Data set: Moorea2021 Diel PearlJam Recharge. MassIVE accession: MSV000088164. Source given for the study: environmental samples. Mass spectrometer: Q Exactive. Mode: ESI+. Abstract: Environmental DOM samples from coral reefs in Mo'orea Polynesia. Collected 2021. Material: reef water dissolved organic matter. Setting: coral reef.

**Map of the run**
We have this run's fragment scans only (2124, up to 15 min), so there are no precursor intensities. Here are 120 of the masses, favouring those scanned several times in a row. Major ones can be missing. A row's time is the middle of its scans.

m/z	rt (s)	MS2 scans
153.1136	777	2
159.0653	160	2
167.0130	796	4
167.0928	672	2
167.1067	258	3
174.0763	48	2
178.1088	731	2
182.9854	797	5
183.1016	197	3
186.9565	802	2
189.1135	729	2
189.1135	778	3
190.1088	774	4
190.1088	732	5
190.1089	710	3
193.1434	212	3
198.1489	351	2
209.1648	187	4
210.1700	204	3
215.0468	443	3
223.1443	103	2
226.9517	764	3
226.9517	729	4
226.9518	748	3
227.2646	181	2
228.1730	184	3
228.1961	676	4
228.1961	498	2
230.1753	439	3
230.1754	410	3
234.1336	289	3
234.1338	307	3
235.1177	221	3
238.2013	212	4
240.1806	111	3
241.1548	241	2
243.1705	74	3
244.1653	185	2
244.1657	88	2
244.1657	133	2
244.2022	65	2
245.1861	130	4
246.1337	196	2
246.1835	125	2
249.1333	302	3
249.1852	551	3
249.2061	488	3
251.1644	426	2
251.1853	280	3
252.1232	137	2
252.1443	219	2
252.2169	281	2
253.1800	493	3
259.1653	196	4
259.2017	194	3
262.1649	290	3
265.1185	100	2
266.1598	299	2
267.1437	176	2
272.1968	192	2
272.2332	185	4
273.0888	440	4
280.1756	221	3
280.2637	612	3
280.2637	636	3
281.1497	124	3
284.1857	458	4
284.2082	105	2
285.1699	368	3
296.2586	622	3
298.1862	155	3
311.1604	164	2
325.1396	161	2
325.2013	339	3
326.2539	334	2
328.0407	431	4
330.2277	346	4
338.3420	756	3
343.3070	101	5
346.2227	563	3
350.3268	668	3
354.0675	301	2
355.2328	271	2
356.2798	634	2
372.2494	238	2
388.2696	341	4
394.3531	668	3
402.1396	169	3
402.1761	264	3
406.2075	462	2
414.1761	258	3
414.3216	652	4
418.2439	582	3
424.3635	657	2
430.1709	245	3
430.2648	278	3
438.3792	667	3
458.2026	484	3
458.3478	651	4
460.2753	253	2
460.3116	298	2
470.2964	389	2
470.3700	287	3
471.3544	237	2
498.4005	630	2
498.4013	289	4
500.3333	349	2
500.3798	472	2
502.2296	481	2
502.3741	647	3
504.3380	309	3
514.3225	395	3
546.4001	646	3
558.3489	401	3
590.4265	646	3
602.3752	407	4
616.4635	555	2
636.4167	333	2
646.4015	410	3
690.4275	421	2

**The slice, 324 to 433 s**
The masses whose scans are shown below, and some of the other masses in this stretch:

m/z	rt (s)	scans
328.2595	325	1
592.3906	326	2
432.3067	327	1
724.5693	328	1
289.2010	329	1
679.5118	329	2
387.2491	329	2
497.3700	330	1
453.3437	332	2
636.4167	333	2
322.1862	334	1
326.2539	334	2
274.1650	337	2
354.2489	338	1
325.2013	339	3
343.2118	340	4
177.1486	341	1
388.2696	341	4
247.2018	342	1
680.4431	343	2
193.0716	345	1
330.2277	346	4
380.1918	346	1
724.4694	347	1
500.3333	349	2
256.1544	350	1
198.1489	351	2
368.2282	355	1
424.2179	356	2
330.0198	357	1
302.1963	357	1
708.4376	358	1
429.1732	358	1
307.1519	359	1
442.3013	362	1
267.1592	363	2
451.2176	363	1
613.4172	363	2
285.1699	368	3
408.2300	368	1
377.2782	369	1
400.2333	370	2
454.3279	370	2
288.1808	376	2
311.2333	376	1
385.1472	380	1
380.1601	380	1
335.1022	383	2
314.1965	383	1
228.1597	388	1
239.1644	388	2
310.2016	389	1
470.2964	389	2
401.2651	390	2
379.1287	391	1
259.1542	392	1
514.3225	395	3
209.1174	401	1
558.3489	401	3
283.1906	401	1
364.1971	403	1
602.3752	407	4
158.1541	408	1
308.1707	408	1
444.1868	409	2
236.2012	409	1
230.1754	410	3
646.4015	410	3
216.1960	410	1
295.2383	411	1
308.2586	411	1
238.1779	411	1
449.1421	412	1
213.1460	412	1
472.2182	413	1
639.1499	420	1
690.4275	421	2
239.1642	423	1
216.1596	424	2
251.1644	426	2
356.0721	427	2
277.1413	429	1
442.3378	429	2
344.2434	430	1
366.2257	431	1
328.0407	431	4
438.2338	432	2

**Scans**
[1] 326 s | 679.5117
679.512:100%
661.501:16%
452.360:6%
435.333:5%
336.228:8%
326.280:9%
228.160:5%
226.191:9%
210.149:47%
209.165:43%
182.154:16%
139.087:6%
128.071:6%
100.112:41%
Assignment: [M+H]+ of C36H66N6O6; a weak lead is O=C1CCCCC(=O)NCCCCCCNC(=O)CCCCC(=O)NCCCCCCNC(=O)CCCCC(=O)NCCCCCCN1 or something close to it. Confidence 0.51. Likely class: Lactams.
Annotated peaks: 100.112 C6H14N+; 128.071 C6H10NO2+; 139.087 C7H11N2O+; 182.154 C11H20NO+; 209.165 C12H21N2O+; 210.149 C12H20NO2+; 226.191 C12H24N3O+; 228.160 C12H22NO3+; 326.280 C18H36N3O2+; 336.228 C18H30N3O3+; 435.333 C24H43N4O3+; 452.360 C24H46N5O3+; 661.501 C36H65N6O5+ loss of H2O; 679.512 C36H67N6O6+ (precursor)
Candidates for C36H66N6O6 [M+H]+, with the chance of each: 0.35 O=C1CCCCC(=O)NCCCCCCNC(=O)CCCCC(=O)NCCCCCCNC(=O)CCCCC(=O)NCCCCCCN1; 0.65 none of these

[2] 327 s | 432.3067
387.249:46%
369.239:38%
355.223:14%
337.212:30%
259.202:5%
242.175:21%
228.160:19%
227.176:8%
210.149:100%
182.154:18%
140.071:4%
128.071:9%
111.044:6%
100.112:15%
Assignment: Best ion formula, uncertain: C21H42N3O6+. Confidence 0.71.
Annotated peaks: 100.112 C6H14N+; 111.044 C6H7O2+; 128.071 C6H10NO2+; 140.071 C7H10NO2+; 182.154 C11H20NO+; 210.149 C12H20NO2+; 227.176 C12H23N2O2+; 228.160 C12H22NO3+; 242.175 C13H24NO3+; 259.202 C13H27N2O3+; 337.212 C18H29N2O4+; 355.223 C18H31N2O5+; 369.239 C19H33N2O5+; 387.249 C19H35N2O6+ loss of C2H7N

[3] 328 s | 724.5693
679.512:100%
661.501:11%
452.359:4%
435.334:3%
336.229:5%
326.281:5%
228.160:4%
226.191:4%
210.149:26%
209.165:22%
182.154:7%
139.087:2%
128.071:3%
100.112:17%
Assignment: Neutral losses: C2H7N to 679.512. Low-mass fragments fit 100.112 C6H14N+. Candidate ion formulas, none certain: C37H78N3O10+ 0.30.

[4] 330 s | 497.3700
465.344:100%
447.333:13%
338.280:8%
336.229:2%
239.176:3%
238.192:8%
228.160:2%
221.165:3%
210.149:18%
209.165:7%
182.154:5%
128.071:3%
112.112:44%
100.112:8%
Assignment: Best ion formula, uncertain: C26H49N4O5+. Confidence 0.71.
Annotated peaks: 100.112 C6H14N+; 112.112 C7H14N+; 182.154 C11H20NO+; 209.165 C12H21N2O+; 210.149 C12H20NO2+; 238.192 C13H24N3O+; 338.280 C19H36N3O2+; 447.333 C25H43N4O3+; 465.344 C25H45N4O4+ loss of CH4O

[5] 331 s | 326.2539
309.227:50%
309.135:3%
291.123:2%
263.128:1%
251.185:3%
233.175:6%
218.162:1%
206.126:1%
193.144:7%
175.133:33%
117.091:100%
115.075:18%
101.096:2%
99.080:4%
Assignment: [M+NH4]+ of C15H32O6; a weak lead is PPG (5), CC(O)COC(C)COC(C)COC(C)COC(C)CO or something close to it. Confidence 0.57. Likely class: Organooxygen compounds.
Annotated peaks: 115.075 C6H11O2+; 117.091 C6H13O2+; 175.133 C9H19O3+; 193.144 C9H21O4+; 233.175 C12H25O4+; 309.227 C15H33O6+ loss of NH3
Candidates for C15H32O6 [M+NH4]+, with the chance of each: 0.33 PPG (5), CC(O)COC(C)COC(C)COC(C)COC(C)CO; 0.22 OCCCOCCCOCCCOCCCOCCCO; 0.06 CC(O)COCC(C)OCC(C)OCC(C)OCC(C)O (in silico); 0.04 CC(O)COC(C)COCC(C)OCC(C)OCC(C)O; 0.03 CC(O)COCC(C)OC(C)COCC(C)OC(C)CO; 0.32 none of these

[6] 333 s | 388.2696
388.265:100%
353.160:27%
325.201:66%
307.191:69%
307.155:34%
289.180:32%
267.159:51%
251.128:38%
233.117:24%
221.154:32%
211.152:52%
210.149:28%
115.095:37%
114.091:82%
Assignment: Low-mass fragments fit 114.091 C6H12NO+. Candidate ion formulas, none certain: C20H38NO6+ 0.08.

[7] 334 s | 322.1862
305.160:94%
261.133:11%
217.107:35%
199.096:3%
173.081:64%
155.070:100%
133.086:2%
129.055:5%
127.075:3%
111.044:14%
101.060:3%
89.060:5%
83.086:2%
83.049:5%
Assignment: Tentatively 1,4,7,10,13-pentaoxacyclononadecane-14,19-dione, O=C1CCCCC(=O)OCCOCCOCCOCCO1 (C14H24O7, [M+NH4]+). Confidence 0.53.
Annotated peaks: 83.049 C5H7O+; 89.060 C4H9O2+; 111.044 C6H7O2+; 129.055 C6H9O3+; 155.070 C8H11O3+; 173.081 C8H13O4+; 217.107 C10H17O5+; 261.133 C12H21O6+ loss of C2H7NO; 305.160 C14H25O7+ loss of NH3
Candidates for C14H24O7 [M+NH4]+, with the chance of each: 0.53 1,4,7,10,13-pentaoxacyclononadecane-14,19-dione, O=C1CCCCC(=O)OCCOCCOCCOCCO1; 0.47 none of these

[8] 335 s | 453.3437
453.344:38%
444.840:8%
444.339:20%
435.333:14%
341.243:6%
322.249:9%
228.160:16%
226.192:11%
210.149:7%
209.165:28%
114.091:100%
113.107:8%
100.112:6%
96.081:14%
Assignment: Tentatively O=C1CCCCCNC(=O)CCCCCNC(=O)CCCCCNC(=O)CCCCCN1 (C24H44N4O4, [M+H]+). Confidence 0.56.
Annotated peaks: 96.081 C6H10N+; 100.112 C6H14N+; 113.107 C6H13N2+; 114.091 C6H12NO+; 209.165 C12H21N2O+; 210.149 C12H20NO2+; 226.192 C12H24N3O+; 228.160 C12H22NO3+; 322.249 C18H32N3O2+; 341.243 C18H33N2O4+; 435.333 C24H43N4O3+ loss of H2O; 453.344 C24H45N4O4+ (precursor)
Candidates for C24H44N4O4 [M+H]+, with the chance of each: 0.56 O=C1CCCCCNC(=O)CCCCCNC(=O)CCCCCNC(=O)CCCCCN1; 0.44 none of these

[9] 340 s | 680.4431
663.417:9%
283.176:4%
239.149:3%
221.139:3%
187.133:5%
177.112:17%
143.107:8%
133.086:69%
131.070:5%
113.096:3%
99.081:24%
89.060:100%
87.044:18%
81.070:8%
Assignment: [M+NH4]+ of C30H62O15; a weak lead is OCCOCCOCCOCCOCCOCCOCCCCOCCOCCOCCOCCOCCOCCOCCO or something close to it. Confidence 0.52. Likely class: Organooxygen compounds.
Annotated peaks: 81.070 C6H9+; 87.044 C4H7O2+; 89.060 C4H9O2+; 99.081 C6H11O+; 131.070 C6H11O3+; 133.086 C6H13O3+; 143.107 C8H15O2+; 177.112 C8H17O4+; 187.133 C10H19O3+; 663.417 C30H63O15+ loss of NH3

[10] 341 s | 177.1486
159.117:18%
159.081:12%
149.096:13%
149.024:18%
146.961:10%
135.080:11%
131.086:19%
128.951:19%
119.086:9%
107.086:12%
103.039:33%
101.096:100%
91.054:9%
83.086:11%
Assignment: Ion C9H21O3+, likely [M+H]+ of C9H20O3; structure open.

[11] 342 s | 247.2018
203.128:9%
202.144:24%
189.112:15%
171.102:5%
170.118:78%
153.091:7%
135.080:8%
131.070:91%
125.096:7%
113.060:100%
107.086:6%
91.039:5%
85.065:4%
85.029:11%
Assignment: Best ion formula, uncertain: C12H27N2O3+. Another ion of the same compound would help confirm this. Confidence 0.68.
Annotated peaks: 85.029 C4H5O2+; 85.065 C5H9O+; 91.039 C3H7O3+; 107.086 C8H11+; 113.060 C6H9O2+; 125.096 C8H13O+; 131.070 C6H11O3+; 135.080 C9H11O+; 170.118 C9H16NO2+; 202.144 C10H20NO3+ loss of C2H7N

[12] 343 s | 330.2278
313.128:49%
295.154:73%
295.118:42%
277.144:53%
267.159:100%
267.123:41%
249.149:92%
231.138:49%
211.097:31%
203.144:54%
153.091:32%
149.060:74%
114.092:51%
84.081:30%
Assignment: Best ion formula, uncertain: C17H32NO5+. Confidence 0.89.
Annotated peaks: 149.060 C9H9O2+; 153.091 C9H13O2+; 203.144 C14H19O+; 231.138 C15H19O2+; 249.149 C15H21O3+; 267.159 C15H23O4+

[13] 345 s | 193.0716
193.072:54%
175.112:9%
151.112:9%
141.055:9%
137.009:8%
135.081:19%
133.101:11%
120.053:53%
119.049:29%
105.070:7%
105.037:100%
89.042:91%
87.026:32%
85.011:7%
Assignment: Low-mass fragments fit 141.055 C7H9O3+, 135.081 C9H11O+.

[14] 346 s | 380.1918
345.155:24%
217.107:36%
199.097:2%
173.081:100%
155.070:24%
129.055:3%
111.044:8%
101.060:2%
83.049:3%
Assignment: [M+NH4]+ of C16H26O9, probably O=C(O)CCCCC(=O)OCCOCCOC(=O)CCCCC(=O)O. Confidence 0.79. Likely class: Carboxylic acids and derivatives.
Annotated peaks: 111.044 C6H7O2+; 155.070 C8H11O3+; 173.081 C8H13O4+ (piece *CCOC(=O)CCCCC(=O)O); 217.107 C10H17O5+ (piece *CCOCCOC(=O)CCCCC(=O)O); 345.155 C16H25O8+ loss of H2O + NH3
Candidates for C16H26O9 [M+NH4]+, with the chance of each: 0.79 O=C(O)CCCCC(=O)OCCOCCOC(=O)CCCCC(=O)O; 0.21 none of these

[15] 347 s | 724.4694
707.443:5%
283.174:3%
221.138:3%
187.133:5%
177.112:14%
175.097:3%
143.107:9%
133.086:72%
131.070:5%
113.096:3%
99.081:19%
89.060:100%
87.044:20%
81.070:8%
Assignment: Best ion formula, uncertain: C32H70NO16+. Confidence 0.59.
Annotated peaks: 81.070 C6H9+; 87.044 C4H7O2+; 89.060 C4H9O2+; 99.081 C6H11O+; 131.070 C6H11O3+; 133.086 C6H13O3+; 143.107 C8H15O2+; 177.112 C8H17O4+; 187.133 C10H19O3+; 707.443 C32H67O16+ loss of NH3
Candidates for C32H66O16 [M+NH4]+, with the chance of each: 0.11 OCCOCCOCCOCCOCCOCCOCCOCCCCOCCOCCOCCOCCOCCOCCOCCO (in silico); 0.04 CCOCCOCCOCCOCCOCCOCCOCCOCCOCCOCCOCCOCCOCCOCCOCCO; 0.85 none of these

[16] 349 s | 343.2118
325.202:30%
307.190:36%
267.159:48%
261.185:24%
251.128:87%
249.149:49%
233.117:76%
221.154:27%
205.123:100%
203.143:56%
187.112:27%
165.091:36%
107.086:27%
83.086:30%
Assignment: Best ion formula, uncertain: C18H31O6+. Confidence 0.81.
Annotated peaks: 83.086 C6H11+; 107.086 C8H11+; 165.091 C10H13O2+; 187.112 C13H15O+; 221.154 C14H21O2+; 249.149 C15H21O3+; 261.185 C17H25O2+; 267.159 C15H23O4+ loss of C3H8O2; 307.190 C18H27O4+ loss of 2 H2O; 325.202 C18H29O5+ loss of H2O

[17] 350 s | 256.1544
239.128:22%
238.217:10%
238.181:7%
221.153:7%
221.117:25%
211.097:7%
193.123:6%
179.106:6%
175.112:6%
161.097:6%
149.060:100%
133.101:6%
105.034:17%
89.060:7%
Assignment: Ion formula C13H22NO4+; adduct and structure open. Possibly formed in the source.

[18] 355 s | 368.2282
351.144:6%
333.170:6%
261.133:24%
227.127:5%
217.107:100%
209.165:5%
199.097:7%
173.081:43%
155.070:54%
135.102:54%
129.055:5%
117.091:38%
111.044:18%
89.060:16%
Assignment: Ion formula C16H34NO8+; adduct and structure open. Confidence 1.00. Likely class: Fatty Acyls.
Annotated peaks: 89.060 C4H9O2+; 111.044 C6H7O2+; 117.091 C6H13O2+; 129.055 C6H9O3+; 135.102 C6H15O3+; 155.070 C8H11O3+; 173.081 C8H13O4+; 199.097 C10H15O4+

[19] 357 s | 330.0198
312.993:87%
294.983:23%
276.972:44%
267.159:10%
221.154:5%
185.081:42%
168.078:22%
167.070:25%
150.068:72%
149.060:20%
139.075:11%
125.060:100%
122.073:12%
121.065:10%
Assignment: Neutral losses: NH3 to 312.993, H2O + NH3 to 294.983. Candidate ion formulas, none certain: C12H13NO6PS+ 0.86; C13H13ClNO5S+ 0.10. If C12H13NO6PS+: fragment formulas: 312.993 C12H10O6PS+, 294.983 C12H8O5PS+, 167.070 C9H11O3+, 149.060 C9H9O2+, 139.075 C8H11O2+, 125.060 C7H9O2+, 121.065 C8H9O+.

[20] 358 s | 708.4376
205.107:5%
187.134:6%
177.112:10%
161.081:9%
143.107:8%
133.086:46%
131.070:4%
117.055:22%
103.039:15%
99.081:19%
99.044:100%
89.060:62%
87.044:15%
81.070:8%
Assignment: Ion C31H66NO16+, likely [M+NH4]+ of C31H62O16; structure open. Confidence 0.88.
Annotated peaks: 81.070 C6H9+; 87.044 C4H7O2+; 89.060 C4H9O2+; 99.044 C5H7O2+; 99.081 C6H11O+; 103.039 C4H7O3+; 117.055 C5H9O3+; 131.070 C6H11O3+; 133.086 C6H13O3+; 143.107 C8H15O2+; 161.081 C7H13O4+; 177.112 C8H17O4+; 205.107 C9H17O5+

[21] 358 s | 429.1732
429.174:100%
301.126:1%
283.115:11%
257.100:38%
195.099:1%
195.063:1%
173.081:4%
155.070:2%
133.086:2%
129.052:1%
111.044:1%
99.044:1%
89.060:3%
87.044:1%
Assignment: [M+Na]+ of C18H30O10; a weak lead is O=C(O)CCCCC(=O)OCCOCCOCCOC(=O)CCCCC(=O)O or something close to it. Confidence 0.51. Likely class: Carboxylic acids and derivatives.
Annotated peaks: 89.060 C4H9O2+; 133.086 C6H13O3+; 155.070 C8H11O3+; 173.081 C8H13O4+; 257.100 C10H18NaO6+; 283.115 C12H20NaO6+; 429.174 C18H30NaO10+ (precursor)
Candidates for C18H30O10 [M+Na]+, with the chance of each: 0.38 O=C(O)CCCCC(=O)OCCOCCOCCOC(=O)CCCCC(=O)O; 0.62 none of these

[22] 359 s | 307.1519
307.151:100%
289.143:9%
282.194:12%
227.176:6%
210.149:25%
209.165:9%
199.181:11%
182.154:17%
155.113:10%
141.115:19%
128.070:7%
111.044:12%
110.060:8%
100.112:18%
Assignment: Best ion formula, uncertain: C15H24NaO5+.

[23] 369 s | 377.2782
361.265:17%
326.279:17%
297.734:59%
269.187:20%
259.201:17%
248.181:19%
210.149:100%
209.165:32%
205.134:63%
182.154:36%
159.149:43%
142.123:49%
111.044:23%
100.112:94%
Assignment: Low-mass fragments fit 159.149 C8H19N2O+, 142.123 C8H16NO+, 111.044 C6H7O2+, 100.112 C6H14N+.

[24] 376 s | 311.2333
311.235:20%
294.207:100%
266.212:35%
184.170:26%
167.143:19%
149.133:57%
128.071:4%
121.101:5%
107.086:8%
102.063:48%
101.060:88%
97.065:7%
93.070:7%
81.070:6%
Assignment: Best ion formula, uncertain: C17H31N2O3+. Confidence 0.82.
Annotated peaks: 81.070 C6H9+; 93.070 C7H9+; 97.065 C6H9O+; 101.060 C5H9O2+; 107.086 C8H11+; 121.101 C9H13+; 128.071 C6H10NO2+; 149.133 C11H17+; 167.143 C11H19O+; 184.170 C11H22NO+; 266.212 C16H28NO2+ loss of CH3NO; 294.207 C17H28NO3+ loss of NH3; 311.235 C17H31N2O3+ (precursor)

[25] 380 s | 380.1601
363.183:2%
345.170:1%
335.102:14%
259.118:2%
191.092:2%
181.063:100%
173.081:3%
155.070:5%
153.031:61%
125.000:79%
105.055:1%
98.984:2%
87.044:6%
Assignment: Neutral losses: C2H7N to 335.102. Low-mass fragments fit 87.044 C4H7O2+.

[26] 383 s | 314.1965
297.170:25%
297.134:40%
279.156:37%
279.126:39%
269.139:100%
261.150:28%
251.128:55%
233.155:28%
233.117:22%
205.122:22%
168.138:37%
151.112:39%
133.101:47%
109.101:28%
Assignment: Ion formula C16H28NO5+; adduct and structure open. Confidence 0.99.
Annotated peaks: 109.101 C8H13+; 133.101 C10H13+; 151.112 C10H15O+; 168.138 C10H18NO+; 205.122 C13H17O2+; 233.117 C14H17O3+; 233.155 C15H21O2+; 251.128 C14H19O4+; 269.139 C14H21O5+ loss of C2H7N; 297.170 C16H25O5+ loss of NH3

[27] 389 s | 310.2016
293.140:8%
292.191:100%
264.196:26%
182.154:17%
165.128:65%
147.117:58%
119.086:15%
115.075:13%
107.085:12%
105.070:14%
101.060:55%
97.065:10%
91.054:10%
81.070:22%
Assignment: Ion formula C17H28NO4+; adduct and structure open. Confidence 1.00.
Annotated peaks: 81.070 C6H9+; 91.054 C7H7+; 97.065 C6H9O+; 101.060 C5H9O2+; 105.070 C8H9+; 107.085 C8H11+; 115.075 C6H11O2+; 119.086 C9H11+; 147.117 C11H15+; 165.128 C11H17O+; 182.154 C11H20NO+; 264.196 C16H26NO2+ loss of CH2O2; 292.191 C17H26NO3+ loss of H2O

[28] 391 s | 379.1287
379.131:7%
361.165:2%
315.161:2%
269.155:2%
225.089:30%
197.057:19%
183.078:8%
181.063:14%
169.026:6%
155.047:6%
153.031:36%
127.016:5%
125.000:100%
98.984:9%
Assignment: [M+H]+ of C12H28O9P2; a weak lead is 2-(2-diethoxyphosphoryloxyethoxy)ethyl diethyl phosphate, CCOP(=O)(OCC)OCCOCCOP(=O)(OCC)OCC or something close to it. Confidence 0.51. Likely class: Organic phosphoric acids and derivatives.
Annotated peaks: 98.984 H4O4P+; 125.000 C2H6O4P+; 127.016 C2H8O4P+; 153.031 C4H10O4P+; 155.047 C4H12O4P+; 169.026 C4H10O5P+; 181.063 C6H14O4P+; 183.078 C6H16O4P+; 197.057 C6H14O5P+; 225.089 C8H18O5P+; 379.131 C12H29O9P2+ (precursor)
Candidates for C12H28O9P2 [M+H]+, with the chance of each: 0.41 2-(2-diethoxyphosphoryloxyethoxy)ethyl diethyl phosphate, CCOP(=O)(OCC)OCCOCCOP(=O)(OCC)OCC; 0.59 none of these

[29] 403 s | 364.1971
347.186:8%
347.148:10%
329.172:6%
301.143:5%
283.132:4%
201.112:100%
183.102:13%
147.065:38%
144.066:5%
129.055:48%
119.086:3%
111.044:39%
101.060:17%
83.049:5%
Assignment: Ion C16H30NO8+, likely [M+NH4]+ of C16H26O8; structure open. Confidence 0.98. Likely class: Carboxylic acids and derivatives.
Annotated peaks: 83.049 C5H7O+; 101.060 C5H9O2+; 111.044 C6H7O2+; 129.055 C6H9O3+; 147.065 C6H11O4+; 183.102 C10H15O3+; 201.112 C10H17O4+
Candidates for C16H26O8 [M+NH4]+, with the chance of each: 0.37 6-[4-(5-carboxypentanoyloxy)butoxy]-6-oxohexanoic acid, O=C(O)CCCCC(=O)OCCCCOC(=O)CCCCC(=O)O; 0.10 6-[3-(5-carboxypentanoyloxy)butoxy]-6-oxohexanoic acid, CC(CCOC(=O)CCCCC(=O)O)OC(=O)CCCCC(=O)O; 0.53 none of these

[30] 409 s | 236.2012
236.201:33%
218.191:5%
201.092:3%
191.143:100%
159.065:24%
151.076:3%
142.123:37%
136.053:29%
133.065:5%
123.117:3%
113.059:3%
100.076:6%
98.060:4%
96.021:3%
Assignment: Best ion formula, uncertain: C15H26NO+. This spectrum alone may not be enough to confirm it. Confidence 0.84.
Annotated peaks: 98.060 C5H8NO+; 100.076 C5H10NO+; 142.123 C8H16NO+ loss of C7H10; 191.143 C13H19O+ loss of C2H7N; 218.191 C15H24N+ loss of H2O; 236.201 C15H26NO+ (precursor)

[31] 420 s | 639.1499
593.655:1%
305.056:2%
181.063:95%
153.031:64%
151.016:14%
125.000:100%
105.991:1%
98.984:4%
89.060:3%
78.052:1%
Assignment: Candidate ion formulas, none certain: C21H32N2NaO19+ 0.13.

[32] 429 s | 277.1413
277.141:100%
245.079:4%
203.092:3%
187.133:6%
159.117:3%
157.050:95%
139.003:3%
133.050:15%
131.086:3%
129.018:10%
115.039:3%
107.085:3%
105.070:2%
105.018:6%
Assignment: Ion formula C14H22NaO4+; adduct and structure open. Another ion of the same compound would help confirm this. Confidence 0.95.
Annotated peaks: 105.018 C3H5O4+; 129.018 C5H5O4+; 133.050 C5H9O4+; 157.050 C7H9O4+; 187.133 C10H19O3+ loss of C4H3NaO; 277.141 C14H22NaO4+ (precursor)

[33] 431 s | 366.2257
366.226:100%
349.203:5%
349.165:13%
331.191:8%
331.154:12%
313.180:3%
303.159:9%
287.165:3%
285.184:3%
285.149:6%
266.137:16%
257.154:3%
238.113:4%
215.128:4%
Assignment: Ion formula C18H33NNaO5+; adduct and structure open. Another ion of the same compound would help confirm this.

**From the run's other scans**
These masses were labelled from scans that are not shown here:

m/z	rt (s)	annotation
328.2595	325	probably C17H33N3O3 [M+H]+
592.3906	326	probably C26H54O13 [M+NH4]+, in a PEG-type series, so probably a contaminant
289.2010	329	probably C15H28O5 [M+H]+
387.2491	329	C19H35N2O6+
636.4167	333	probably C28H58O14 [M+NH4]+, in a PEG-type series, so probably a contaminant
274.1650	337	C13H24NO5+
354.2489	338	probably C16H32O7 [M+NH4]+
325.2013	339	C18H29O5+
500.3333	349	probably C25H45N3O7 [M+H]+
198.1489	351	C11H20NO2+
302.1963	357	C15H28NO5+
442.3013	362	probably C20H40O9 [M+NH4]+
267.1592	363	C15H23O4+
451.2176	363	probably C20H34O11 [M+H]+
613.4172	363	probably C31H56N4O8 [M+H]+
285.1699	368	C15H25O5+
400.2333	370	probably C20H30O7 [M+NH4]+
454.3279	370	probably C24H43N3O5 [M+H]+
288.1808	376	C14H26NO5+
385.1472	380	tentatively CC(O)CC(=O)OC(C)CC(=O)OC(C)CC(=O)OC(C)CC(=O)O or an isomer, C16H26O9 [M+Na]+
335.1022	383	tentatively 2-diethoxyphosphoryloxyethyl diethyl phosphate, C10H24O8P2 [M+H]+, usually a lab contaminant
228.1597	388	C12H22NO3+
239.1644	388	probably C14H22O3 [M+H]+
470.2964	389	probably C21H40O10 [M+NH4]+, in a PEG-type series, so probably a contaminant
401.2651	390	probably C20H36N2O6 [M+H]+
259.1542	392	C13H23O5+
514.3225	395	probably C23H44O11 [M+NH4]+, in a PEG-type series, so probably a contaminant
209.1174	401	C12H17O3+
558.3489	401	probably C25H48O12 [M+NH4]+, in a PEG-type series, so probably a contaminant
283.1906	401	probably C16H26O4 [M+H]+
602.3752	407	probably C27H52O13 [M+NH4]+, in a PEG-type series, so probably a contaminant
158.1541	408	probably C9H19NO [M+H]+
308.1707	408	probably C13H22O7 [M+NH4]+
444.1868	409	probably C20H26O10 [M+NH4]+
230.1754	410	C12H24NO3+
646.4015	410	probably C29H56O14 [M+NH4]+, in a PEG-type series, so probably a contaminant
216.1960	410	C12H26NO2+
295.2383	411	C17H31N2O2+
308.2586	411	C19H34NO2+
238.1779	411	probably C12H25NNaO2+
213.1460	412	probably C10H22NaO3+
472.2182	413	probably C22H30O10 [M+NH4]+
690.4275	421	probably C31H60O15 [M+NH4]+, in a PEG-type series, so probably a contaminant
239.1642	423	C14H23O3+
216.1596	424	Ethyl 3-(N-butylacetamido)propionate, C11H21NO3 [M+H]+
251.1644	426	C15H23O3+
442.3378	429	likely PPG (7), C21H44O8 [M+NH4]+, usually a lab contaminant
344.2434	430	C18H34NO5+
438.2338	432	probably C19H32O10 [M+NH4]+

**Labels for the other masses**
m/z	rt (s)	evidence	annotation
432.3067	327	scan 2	tentatively C21H42N3O6+
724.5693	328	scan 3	no label
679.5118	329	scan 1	tentatively O=C1CCCCC(=O)NCCCCCCNC(=O)CCCCC(=O)NCCCCCCNC(=O)CCCCC(=O)NCCCCCCN1 or an isomer, C36H66N6O6 [M+H]+, usually a lab contaminant
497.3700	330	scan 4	tentatively C26H49N4O5+
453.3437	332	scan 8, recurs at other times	tentatively O=C1CCCCCNC(=O)CCCCCNC(=O)CCCCCNC(=O)CCCCCN1, C24H44N4O4 [M+H]+, usually a lab contaminant (perhaps background, or a peak's tail)
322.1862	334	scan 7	tentatively 1,4,7,10,13-pentaoxacyclononadecane-14,19-dione, C14H24O7 [M+NH4]+, usually a lab contaminant
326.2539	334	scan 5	tentatively PPG (5) or an isomer, C15H32O6 [M+NH4]+, usually a lab contaminant
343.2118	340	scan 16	tentatively C18H31O6+
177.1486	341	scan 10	probably C9H20O3 [M+H]+
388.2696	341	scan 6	no label
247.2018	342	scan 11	tentatively C12H27N2O3+
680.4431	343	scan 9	tentatively OCCOCCOCCOCCOCCOCCOCCCCOCCOCCOCCOCCOCCOCCOCCO or an isomer, C30H62O15 [M+NH4]+, usually a lab contaminant
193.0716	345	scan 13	no label
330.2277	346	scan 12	tentatively C17H32NO5+
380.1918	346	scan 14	likely O=C(O)CCCCC(=O)OCCOCCOC(=O)CCCCC(=O)O, C16H26O9 [M+NH4]+, usually a lab contaminant
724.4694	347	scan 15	tentatively C32H70NO16+, in a PEG-type series, so probably a contaminant
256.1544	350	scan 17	probably C13H22NO4+
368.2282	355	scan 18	C16H34NO8+
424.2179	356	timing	probably [M+NH4]+ of the molecule that gives 429.1732 (tentatively O=C(O)CCCCC(=O)OCCOCCOCCOC(=O)CCCCC(=O)O or an isomer), usually a lab contaminant
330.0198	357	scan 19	no label
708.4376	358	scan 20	probably C31H62O16 [M+NH4]+
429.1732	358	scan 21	tentatively O=C(O)CCCCC(=O)OCCOCCOCCOC(=O)CCCCC(=O)O or an isomer, C18H30O10 [M+Na]+, usually a lab contaminant
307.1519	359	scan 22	tentatively C15H24NaO5+
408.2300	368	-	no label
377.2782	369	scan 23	no label
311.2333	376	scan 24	tentatively C17H31N2O3+
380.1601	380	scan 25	no label
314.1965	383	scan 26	C16H28NO5+
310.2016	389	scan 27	C17H28NO4+
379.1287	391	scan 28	tentatively 2-(2-diethoxyphosphoryloxyethoxy)ethyl diethyl phosphate or an isomer, C12H28O9P2 [M+H]+
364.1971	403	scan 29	probably C16H26O8 [M+NH4]+
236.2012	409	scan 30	tentatively C15H26NO+
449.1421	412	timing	probably [M+Na]+ of the molecule that gives 444.1868 (C20H26O10)
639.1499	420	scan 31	no label
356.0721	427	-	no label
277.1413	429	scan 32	probably C14H22NaO4+
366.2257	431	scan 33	probably C18H33NNaO5+
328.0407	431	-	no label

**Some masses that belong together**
- At 358 s, 2 masses probably come from one molecule, tentatively O=C(O)CCCCC(=O)OCCOCCOCCOC(=O)CCCCC(=O)O or an isomer (C18H30O10), usually a lab contaminant: 429.1732 [M+Na]+ and 424.2179 [M+NH4]+.
- At 409 s, 2 masses probably come from one molecule, C20H26O10: 444.1868 [M+NH4]+ and 449.1421 [M+Na]+.